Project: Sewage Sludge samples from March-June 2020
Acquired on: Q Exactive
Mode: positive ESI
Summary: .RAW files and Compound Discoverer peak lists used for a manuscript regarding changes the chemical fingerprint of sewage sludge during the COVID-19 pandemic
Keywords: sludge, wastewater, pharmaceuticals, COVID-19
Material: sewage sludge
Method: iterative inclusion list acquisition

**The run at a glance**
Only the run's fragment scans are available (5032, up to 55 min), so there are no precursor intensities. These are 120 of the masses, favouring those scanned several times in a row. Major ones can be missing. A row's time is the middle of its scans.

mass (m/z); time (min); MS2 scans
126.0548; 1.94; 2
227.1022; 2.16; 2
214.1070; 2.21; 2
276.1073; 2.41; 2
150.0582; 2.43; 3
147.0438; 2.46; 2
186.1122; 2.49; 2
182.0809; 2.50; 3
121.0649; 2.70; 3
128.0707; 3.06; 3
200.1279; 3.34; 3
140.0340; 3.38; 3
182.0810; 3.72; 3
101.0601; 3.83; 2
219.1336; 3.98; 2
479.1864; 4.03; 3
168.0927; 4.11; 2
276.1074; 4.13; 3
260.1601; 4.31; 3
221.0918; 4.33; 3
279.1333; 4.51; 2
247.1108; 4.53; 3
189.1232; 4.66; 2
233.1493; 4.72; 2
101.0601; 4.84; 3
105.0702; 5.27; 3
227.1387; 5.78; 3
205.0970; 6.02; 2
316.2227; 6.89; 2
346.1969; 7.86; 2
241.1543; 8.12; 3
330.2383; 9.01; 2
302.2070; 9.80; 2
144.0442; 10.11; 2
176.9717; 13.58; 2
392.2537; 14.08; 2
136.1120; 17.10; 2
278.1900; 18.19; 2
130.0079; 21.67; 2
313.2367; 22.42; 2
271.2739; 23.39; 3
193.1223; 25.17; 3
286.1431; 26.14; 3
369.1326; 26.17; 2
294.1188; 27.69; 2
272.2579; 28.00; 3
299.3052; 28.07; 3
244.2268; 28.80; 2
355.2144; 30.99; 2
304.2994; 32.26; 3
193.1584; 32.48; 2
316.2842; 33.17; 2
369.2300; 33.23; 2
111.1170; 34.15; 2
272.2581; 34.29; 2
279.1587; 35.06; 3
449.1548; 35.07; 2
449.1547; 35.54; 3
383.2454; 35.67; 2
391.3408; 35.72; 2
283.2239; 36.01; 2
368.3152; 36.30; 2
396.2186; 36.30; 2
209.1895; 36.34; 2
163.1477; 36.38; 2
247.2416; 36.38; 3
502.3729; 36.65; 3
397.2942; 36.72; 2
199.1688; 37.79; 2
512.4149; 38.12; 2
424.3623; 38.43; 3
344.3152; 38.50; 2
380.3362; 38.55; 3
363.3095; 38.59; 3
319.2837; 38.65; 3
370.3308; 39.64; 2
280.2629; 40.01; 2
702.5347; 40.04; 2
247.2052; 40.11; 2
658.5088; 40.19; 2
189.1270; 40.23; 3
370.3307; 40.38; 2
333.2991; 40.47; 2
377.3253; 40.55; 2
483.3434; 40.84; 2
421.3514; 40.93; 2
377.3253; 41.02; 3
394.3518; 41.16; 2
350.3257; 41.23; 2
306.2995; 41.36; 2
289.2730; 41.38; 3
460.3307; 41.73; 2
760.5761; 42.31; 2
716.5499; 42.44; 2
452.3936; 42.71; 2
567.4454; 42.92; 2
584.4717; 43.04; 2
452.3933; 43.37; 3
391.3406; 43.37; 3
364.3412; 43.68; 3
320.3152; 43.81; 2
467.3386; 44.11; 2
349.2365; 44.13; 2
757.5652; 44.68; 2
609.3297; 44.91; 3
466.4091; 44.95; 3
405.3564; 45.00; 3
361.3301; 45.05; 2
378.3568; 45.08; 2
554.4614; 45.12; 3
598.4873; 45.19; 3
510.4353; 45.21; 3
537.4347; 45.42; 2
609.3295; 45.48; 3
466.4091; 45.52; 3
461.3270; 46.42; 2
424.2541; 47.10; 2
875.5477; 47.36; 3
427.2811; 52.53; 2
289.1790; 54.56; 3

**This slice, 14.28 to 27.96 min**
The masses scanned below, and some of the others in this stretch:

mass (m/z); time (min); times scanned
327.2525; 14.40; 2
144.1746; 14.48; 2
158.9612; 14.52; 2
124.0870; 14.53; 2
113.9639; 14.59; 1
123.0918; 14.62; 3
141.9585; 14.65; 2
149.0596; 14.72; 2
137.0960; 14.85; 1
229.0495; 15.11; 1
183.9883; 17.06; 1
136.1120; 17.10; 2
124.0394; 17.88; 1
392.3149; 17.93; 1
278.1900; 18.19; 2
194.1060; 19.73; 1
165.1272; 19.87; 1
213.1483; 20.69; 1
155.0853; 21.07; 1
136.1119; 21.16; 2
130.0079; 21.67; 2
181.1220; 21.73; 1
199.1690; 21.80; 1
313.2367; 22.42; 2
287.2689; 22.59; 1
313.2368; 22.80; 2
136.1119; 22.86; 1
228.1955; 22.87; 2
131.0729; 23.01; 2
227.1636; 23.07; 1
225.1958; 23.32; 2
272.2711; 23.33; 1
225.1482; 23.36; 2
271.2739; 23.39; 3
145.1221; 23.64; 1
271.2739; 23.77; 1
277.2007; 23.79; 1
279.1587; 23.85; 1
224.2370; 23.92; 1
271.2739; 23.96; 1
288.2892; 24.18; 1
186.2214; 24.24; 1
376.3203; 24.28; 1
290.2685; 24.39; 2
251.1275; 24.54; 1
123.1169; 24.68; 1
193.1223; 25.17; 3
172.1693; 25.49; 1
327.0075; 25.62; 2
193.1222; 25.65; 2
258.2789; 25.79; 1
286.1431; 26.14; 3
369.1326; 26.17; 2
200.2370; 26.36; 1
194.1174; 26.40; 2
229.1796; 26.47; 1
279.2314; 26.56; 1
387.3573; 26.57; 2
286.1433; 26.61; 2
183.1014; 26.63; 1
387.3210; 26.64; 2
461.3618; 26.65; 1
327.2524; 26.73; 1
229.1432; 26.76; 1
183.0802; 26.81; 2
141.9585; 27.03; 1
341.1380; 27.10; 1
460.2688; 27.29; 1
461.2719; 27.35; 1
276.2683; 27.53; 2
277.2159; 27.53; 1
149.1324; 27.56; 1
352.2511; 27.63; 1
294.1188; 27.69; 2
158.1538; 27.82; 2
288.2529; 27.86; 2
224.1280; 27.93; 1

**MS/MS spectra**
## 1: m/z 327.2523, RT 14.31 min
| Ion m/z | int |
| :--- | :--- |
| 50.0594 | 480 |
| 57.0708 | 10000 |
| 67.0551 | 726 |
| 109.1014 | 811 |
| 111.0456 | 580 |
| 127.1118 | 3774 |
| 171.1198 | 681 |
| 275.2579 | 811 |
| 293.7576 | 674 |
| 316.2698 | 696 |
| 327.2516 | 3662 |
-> Ion formula probably C19H35O4+.
Peaks:
  57.0708 C4H9+
  67.0551 C5H7+
  109.1014 C8H13+
  127.1118 C8H15O+
  327.2516 precursor

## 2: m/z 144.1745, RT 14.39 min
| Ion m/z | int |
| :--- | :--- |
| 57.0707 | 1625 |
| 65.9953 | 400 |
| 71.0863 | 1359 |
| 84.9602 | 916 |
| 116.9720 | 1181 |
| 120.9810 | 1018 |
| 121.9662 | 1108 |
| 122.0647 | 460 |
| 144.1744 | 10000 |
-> The ion is C9H22N+.

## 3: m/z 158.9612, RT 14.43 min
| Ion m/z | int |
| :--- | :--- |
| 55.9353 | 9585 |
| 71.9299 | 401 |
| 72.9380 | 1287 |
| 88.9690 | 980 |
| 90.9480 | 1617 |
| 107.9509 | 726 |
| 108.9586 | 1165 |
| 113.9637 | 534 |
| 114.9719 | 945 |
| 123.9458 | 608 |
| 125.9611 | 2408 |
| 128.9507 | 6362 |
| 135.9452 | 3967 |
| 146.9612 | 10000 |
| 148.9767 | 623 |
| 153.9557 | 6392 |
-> Likely inorganic or metal-containing ion.

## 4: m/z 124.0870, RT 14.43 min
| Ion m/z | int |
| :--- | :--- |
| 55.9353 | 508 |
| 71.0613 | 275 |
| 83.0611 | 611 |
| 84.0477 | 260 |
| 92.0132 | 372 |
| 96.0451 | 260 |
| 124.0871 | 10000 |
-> Ion formula probably C6H10N3+. This scan alone may not settle the call.

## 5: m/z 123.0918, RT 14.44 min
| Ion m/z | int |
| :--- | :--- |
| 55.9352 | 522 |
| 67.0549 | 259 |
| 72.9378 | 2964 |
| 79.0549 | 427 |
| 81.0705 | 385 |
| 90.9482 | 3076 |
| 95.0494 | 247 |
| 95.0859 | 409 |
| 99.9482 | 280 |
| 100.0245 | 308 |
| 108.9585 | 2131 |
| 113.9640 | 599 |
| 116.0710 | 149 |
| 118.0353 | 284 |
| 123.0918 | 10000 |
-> Ion formula probably C7H11N2+. The call may need more than this one scan.

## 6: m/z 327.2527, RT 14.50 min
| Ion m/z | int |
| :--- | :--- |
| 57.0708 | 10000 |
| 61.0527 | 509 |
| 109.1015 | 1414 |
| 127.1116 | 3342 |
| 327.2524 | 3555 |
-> Ion formula probably C19H35O4+.
Peaks:
  57.0708 C4H9+
  109.1015 C8H13+
  127.1116 C8H15O+
  327.2524 precursor

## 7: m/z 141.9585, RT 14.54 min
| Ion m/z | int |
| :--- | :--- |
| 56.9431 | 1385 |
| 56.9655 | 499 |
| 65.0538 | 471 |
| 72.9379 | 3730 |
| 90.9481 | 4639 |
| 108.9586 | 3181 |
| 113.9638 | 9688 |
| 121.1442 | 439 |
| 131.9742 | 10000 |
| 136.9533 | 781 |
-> Likely inorganic or metal-containing ion.

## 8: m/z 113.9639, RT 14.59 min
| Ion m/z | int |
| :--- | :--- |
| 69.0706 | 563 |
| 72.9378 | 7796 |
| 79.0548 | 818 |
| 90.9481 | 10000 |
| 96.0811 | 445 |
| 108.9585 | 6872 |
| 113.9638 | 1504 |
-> Likely iron adduct ion: FeC2H4NO+.

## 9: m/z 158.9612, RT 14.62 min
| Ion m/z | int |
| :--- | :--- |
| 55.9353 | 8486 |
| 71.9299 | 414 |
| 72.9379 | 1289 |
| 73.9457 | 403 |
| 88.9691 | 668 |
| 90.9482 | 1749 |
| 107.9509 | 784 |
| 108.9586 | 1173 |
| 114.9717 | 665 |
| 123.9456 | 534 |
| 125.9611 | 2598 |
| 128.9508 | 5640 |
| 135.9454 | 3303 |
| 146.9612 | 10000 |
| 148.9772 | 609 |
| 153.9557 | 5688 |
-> Likely inorganic or metal-containing ion.

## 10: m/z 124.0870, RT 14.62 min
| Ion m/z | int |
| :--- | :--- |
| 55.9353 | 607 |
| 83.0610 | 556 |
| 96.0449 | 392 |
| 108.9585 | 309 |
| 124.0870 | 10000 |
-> Ion formula probably C6H10N3+. This scan alone may not settle the call.

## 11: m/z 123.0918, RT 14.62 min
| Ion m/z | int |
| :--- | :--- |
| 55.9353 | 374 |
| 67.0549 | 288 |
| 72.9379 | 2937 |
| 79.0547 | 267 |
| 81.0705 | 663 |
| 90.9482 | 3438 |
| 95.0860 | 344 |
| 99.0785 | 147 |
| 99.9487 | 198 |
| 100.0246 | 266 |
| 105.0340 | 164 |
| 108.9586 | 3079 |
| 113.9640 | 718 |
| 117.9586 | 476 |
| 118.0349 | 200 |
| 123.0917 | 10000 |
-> Ion formula probably C7H11N2+. The call may need more than this one scan.

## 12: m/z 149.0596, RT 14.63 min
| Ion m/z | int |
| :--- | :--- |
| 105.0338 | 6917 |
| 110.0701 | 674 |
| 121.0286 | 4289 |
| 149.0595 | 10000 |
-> Ion C9H9O2+, likely [M+H]+ of C9H8O2; structure open.
Peaks:
  105.0338 C7H5O+ loss of C2H4O
  121.0286 C7H5O2+ loss of C2H4
  149.0595 precursor

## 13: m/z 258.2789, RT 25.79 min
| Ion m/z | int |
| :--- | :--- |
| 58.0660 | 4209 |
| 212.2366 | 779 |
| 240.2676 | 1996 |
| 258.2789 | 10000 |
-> Ion C16H36NO+, likely [M+H]+ of C16H35NO; structure open.
Structure candidates for C16H35NO [M+H]+, most likely first:
  1-(dimethylamino)tetradecan-3-ol, CCCCCCCCCCCC(O)CCN(C)C 19%
  14-ethoxytetradecan-1-amine, CCOCCCCCCCCCCCCCCN 3%
  not listed 78%
Peaks:
  58.0660 C3H8N+
  258.2789 precursor

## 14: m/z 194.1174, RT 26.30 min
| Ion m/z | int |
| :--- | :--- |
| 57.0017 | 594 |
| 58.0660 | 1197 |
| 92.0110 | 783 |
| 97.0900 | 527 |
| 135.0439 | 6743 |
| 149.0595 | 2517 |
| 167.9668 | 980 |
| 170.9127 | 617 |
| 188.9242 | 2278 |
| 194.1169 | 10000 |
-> Tentatively (4-carboxyphenyl)methyl-trimethylazanium, C[N+](C)(C)Cc1ccc(C(=O)O)cc1 (C11H16NO2, [M]+).
Structure candidates for C11H16NO2 [M]+, most likely first:
  (4-carboxyphenyl)methyl-trimethylazanium, C[N+](C)(C)Cc1ccc(C(=O)O)cc1 64%
  (3-carboxyphenyl)methyl-trimethylazanium, C[N+](C)(C)Cc1cccc(C(=O)O)c1 3%
  not listed 33%
Peaks:
  58.0660 C3H8N+
  135.0439 C8H7O2+ loss of C3H9N
  149.0595 C9H9O2+ loss of C2H7N
  194.1169 precursor

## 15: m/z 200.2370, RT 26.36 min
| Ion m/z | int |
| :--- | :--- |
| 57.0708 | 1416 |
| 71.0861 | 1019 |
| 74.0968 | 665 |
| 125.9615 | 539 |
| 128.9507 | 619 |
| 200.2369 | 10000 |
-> The ion is C13H30N+. Likely class: Organonitrogen compounds. This scan alone may not settle the call.
Peaks:
  57.0708 C4H9+
  71.0861 C5H11+
  74.0968 C4H12N+
  200.2369 precursor

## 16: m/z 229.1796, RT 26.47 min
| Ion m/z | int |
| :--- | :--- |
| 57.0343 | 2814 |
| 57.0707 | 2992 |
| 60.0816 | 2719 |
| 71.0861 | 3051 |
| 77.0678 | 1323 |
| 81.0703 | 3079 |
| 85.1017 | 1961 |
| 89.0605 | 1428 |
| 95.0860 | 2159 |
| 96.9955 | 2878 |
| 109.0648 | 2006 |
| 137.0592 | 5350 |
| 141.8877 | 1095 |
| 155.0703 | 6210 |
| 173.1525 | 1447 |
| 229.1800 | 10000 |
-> The ion is C13H25O3+.

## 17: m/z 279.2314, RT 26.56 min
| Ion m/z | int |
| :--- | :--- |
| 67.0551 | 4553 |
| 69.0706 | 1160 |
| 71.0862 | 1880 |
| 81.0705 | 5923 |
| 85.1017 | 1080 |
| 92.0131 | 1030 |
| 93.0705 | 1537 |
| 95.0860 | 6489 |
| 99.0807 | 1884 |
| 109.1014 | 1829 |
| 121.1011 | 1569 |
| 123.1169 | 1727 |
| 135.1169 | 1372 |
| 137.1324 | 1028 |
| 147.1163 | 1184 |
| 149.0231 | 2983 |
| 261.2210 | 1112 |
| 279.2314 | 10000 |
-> Tentatively the lipid FA 18:2;O (C18H32O3, [M+H-H2O]+).
Peaks:
  67.0551 C5H7+
  69.0706 C5H9+
  71.0862 C5H11+
  81.0705 C6H9+
  85.1017 C6H13+
  93.0705 C7H9+
  95.0860 C7H11+
  99.0807 C6H11O+
  109.1014 C8H13+
  121.1011 C9H13+
  123.1169 C9H15+
  135.1169 C10H15+
  137.1324 C10H17+
  147.1163 C11H15+
  261.2210 C18H29O+ loss of H2O
  279.2314 precursor

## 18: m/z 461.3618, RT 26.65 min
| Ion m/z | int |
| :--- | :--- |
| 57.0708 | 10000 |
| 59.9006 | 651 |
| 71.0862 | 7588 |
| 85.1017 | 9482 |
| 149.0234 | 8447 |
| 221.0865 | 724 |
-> [M+H]+ of C29H48O4; a weak lead is CC(C)CCCCCCCCOC(=O)c1ccccc1C(=O)OCCCCCCCC(C)C or something close to it. Likely class: Benzene and substituted derivatives.
Structure candidates for C29H48O4 [M+H]+, most likely first:
  CC(C)CCCCCCCCOC(=O)c1ccccc1C(=O)OCCCCCCCC(C)C 16%
  1-O-decyl 2-O-undecyl benzene-1,2-dicarboxylate, CCCCCCCCCCCOC(=O)c1ccccc1C(=O)OCCCCCCCCCC 8%
  CC(C)CCCCCCCCCCOC(=O)c1ccccc1C(=O)OCCCCCC(C)C 5%
  1-O-decyl 2-O-(9-methyldecyl) benzene-1,2-dicarboxylate, CCCCCCCCCCOC(=O)c1ccccc1C(=O)OCCCCCCCCC(C)C 4%
  2-O-(8-methylnonyl) 1-O-undecyl benzene-1,2-dicarboxylate, CCCCCCCCCCCOC(=O)c1ccccc1C(=O)OCCCCCCCC(C)C 3%
  not listed 64%
Peaks:
  57.0708 C4H9+
  71.0862 C5H11+
  85.1017 C6H13+
  149.0234 C8H5O3+

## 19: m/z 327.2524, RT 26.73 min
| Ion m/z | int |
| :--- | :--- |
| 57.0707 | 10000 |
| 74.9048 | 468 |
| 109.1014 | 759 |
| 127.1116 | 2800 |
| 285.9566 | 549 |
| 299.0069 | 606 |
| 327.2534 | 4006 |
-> Ion formula probably C19H35O4+.
Peaks:
  57.0707 C4H9+
  109.1014 C8H13+
  127.1116 C8H15O+
  327.2534 precursor

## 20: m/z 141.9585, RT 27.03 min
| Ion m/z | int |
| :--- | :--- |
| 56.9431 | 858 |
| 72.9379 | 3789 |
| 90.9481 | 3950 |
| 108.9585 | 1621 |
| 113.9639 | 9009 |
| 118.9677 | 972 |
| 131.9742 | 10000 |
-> Likely inorganic or metal-containing ion.

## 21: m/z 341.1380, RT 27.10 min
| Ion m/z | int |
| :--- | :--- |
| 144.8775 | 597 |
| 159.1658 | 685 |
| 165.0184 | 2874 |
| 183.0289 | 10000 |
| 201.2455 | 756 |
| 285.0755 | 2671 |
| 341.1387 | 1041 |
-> Likely 6-Prenylnaringenin, CC(C)=CCc1c(O)cc2c(c1O)C(=O)CC(c1ccc(O)cc1)O2 or a close isomer (C20H20O5, [M+H]+). Likely class: Flavonoids.
Peaks:
  165.0184 C8H5O4+
  183.0289 C8H7O5+
  285.0755 C16H13O5+ loss of C4H8
  341.1387 precursor

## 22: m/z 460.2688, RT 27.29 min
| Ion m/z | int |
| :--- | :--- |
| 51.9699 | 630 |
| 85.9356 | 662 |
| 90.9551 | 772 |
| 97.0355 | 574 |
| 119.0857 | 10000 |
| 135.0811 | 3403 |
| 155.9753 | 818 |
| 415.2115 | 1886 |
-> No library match. Tentative formulas, best first: C26H38NO6+, score 0.64. Assuming C26H38NO6+: assigned ions: 415.2115 C24H31O6+, 135.0811 C9H11O+, 119.0857 C9H11+.

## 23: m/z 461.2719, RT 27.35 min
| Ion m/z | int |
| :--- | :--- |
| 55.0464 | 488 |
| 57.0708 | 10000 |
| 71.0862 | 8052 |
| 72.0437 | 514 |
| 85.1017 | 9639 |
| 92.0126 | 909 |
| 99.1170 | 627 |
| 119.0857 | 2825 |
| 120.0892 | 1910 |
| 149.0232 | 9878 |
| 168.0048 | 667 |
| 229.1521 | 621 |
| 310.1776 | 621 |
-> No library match. Formula: undetermined. Fragments with one fitting formula: 119.0857 C9H11+, 99.1170 C7H15+, 85.1017 C6H13+.

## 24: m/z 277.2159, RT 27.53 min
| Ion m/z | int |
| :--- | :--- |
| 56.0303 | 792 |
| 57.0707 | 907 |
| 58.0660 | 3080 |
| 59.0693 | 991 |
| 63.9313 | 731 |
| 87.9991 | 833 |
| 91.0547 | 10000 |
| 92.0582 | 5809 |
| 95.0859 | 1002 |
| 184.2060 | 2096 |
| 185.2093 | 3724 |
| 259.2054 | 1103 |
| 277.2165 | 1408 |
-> Ion formula probably C18H29O2+.

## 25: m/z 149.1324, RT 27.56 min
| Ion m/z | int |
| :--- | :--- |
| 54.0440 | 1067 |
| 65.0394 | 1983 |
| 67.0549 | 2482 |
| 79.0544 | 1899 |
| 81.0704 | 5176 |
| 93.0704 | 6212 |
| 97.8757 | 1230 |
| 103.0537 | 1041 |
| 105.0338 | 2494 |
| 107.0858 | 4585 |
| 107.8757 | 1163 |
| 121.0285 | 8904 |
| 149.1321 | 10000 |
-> The ion is C11H17+.
Peaks:
  65.0394 C5H5+ loss of C6H12
  67.0549 C5H7+ loss of C6H10
  79.0544 C6H7+ loss of C5H10
  81.0704 C6H9+ loss of C5H8
  93.0704 C7H9+ loss of C4H8
  107.0858 C8H11+ loss of C3H6
  149.1321 precursor

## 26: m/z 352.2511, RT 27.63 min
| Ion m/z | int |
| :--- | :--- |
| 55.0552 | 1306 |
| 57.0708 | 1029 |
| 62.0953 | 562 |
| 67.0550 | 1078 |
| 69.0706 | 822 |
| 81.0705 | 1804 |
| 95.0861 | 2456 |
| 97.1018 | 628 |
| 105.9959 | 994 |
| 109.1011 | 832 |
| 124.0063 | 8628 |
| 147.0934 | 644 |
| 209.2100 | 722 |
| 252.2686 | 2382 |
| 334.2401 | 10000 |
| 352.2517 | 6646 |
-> Ion C17H38NO4S+, likely [M+H]+ of C17H37NO4S; structure open. Likely class: Organic sulfonic acids and derivatives.
Peaks:
  55.0552 C4H7+
  57.0708 C4H9+
  67.0550 C5H7+
  69.0706 C5H9+
  81.0705 C6H9+
  95.0861 C7H11+
  97.1018 C7H13+
  105.9959 C2H4NO2S+
  109.1011 C8H13+
  124.0063 C2H6NO3S+
  252.2686 C17H34N+
  352.2517 precursor

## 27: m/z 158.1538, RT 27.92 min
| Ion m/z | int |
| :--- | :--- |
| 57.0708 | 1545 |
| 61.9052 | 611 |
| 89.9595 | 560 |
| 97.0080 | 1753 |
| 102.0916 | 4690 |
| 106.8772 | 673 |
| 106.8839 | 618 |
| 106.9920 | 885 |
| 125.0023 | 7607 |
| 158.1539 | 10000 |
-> Ion C9H20NO+, likely [M+H]+ of C9H19NO; structure open.

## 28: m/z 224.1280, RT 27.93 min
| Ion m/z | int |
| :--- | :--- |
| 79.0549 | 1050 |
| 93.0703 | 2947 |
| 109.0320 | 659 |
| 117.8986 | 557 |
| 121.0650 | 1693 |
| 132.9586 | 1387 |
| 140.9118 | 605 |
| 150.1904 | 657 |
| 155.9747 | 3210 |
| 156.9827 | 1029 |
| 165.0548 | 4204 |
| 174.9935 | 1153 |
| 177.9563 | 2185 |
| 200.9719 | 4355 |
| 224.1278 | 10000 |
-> Ion formula probably C12H18NO3+.

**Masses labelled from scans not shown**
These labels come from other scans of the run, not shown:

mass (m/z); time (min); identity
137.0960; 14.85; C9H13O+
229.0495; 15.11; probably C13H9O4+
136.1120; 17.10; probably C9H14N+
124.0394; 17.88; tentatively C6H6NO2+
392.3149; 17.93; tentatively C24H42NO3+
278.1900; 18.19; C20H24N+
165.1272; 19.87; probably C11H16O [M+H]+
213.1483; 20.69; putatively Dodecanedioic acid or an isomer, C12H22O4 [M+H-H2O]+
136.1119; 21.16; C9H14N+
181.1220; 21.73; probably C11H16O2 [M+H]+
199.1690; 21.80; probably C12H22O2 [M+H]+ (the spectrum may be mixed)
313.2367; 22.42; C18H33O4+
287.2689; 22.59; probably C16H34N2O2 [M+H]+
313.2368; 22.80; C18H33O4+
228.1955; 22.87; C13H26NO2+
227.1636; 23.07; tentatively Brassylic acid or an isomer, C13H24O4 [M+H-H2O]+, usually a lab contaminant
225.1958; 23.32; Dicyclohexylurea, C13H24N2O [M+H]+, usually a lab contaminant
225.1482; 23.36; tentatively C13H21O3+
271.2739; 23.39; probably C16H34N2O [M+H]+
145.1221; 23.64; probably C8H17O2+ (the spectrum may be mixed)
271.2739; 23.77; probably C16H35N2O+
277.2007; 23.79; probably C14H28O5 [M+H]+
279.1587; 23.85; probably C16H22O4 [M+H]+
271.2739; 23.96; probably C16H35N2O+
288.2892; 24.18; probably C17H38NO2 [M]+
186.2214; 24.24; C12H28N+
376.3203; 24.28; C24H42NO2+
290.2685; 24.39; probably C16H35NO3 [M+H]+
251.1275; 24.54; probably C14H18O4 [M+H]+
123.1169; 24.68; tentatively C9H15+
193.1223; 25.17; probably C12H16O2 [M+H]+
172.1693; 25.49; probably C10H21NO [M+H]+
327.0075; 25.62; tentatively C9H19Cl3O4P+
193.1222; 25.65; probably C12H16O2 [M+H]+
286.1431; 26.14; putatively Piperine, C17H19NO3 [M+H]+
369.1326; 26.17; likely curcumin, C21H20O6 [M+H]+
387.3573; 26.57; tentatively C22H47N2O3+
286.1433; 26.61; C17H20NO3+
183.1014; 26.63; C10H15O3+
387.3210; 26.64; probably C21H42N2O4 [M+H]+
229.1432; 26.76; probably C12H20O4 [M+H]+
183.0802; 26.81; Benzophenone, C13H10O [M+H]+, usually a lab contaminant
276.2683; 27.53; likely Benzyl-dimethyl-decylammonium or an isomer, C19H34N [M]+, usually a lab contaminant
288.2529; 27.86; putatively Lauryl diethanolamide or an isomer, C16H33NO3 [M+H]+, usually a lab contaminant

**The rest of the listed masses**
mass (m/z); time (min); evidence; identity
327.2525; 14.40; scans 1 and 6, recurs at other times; tentatively C19H35O4+ (perhaps background, or a peak's tail)
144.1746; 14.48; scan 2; probably C9H22N+
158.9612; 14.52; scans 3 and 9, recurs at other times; probably an inorganic or metal-containing ion (perhaps background, or a peak's tail)
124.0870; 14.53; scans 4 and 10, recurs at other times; tentatively C6H10N3+ (perhaps background, or a peak's tail)
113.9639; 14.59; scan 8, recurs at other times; probably an iron adduct ion (perhaps background, or a peak's tail)
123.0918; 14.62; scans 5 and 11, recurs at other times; tentatively C7H11N2+ (perhaps background, or a peak's tail)
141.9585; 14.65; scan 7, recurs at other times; probably an inorganic or metal-containing ion (perhaps background, or a peak's tail)
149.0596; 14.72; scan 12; probably C9H8O2 [M+H]+
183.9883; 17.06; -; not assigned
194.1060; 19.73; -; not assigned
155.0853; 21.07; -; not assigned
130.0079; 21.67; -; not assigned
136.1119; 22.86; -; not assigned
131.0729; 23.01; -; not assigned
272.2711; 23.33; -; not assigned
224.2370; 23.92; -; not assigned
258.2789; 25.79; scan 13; probably C16H35NO [M+H]+
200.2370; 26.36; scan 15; probably C13H30N+
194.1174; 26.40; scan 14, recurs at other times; tentatively (4-carboxyphenyl)methyl-trimethylazanium, C11H16NO2 [M]+, usually a lab contaminant (perhaps background, or a peak's tail)
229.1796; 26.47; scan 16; probably C13H25O3+
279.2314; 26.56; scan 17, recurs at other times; tentatively FA 18:2;O, C18H32O3 [M+H-H2O]+ (perhaps background, or a peak's tail)
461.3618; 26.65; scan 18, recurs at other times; tentatively CC(C)CCCCCCCCOC(=O)c1ccccc1C(=O)OCCCCCCCC(C)C or an isomer, C29H48O4 [M+H]+, usually a lab contaminant (perhaps background, or a peak's tail)
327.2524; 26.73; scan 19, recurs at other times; tentatively C19H35O4+ (perhaps background, or a peak's tail)
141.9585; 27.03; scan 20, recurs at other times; probably an inorganic or metal-containing ion (perhaps background, or a peak's tail)
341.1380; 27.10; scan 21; likely 6-Prenylnaringenin or an isomer, C20H20O5 [M+H]+
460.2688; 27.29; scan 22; not assigned
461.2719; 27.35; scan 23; not assigned
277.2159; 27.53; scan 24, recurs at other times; tentatively C18H29O2+ (perhaps background, or a peak's tail)
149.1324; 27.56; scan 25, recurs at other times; C11H17+ (perhaps background, or a peak's tail)
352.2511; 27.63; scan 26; probably C17H37NO4S [M+H]+
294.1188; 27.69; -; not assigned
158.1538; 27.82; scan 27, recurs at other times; probably C9H19NO [M+H]+ (perhaps background, or a peak's tail)
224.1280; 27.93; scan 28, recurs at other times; tentatively C12H18NO3+ (perhaps background, or a peak's tail)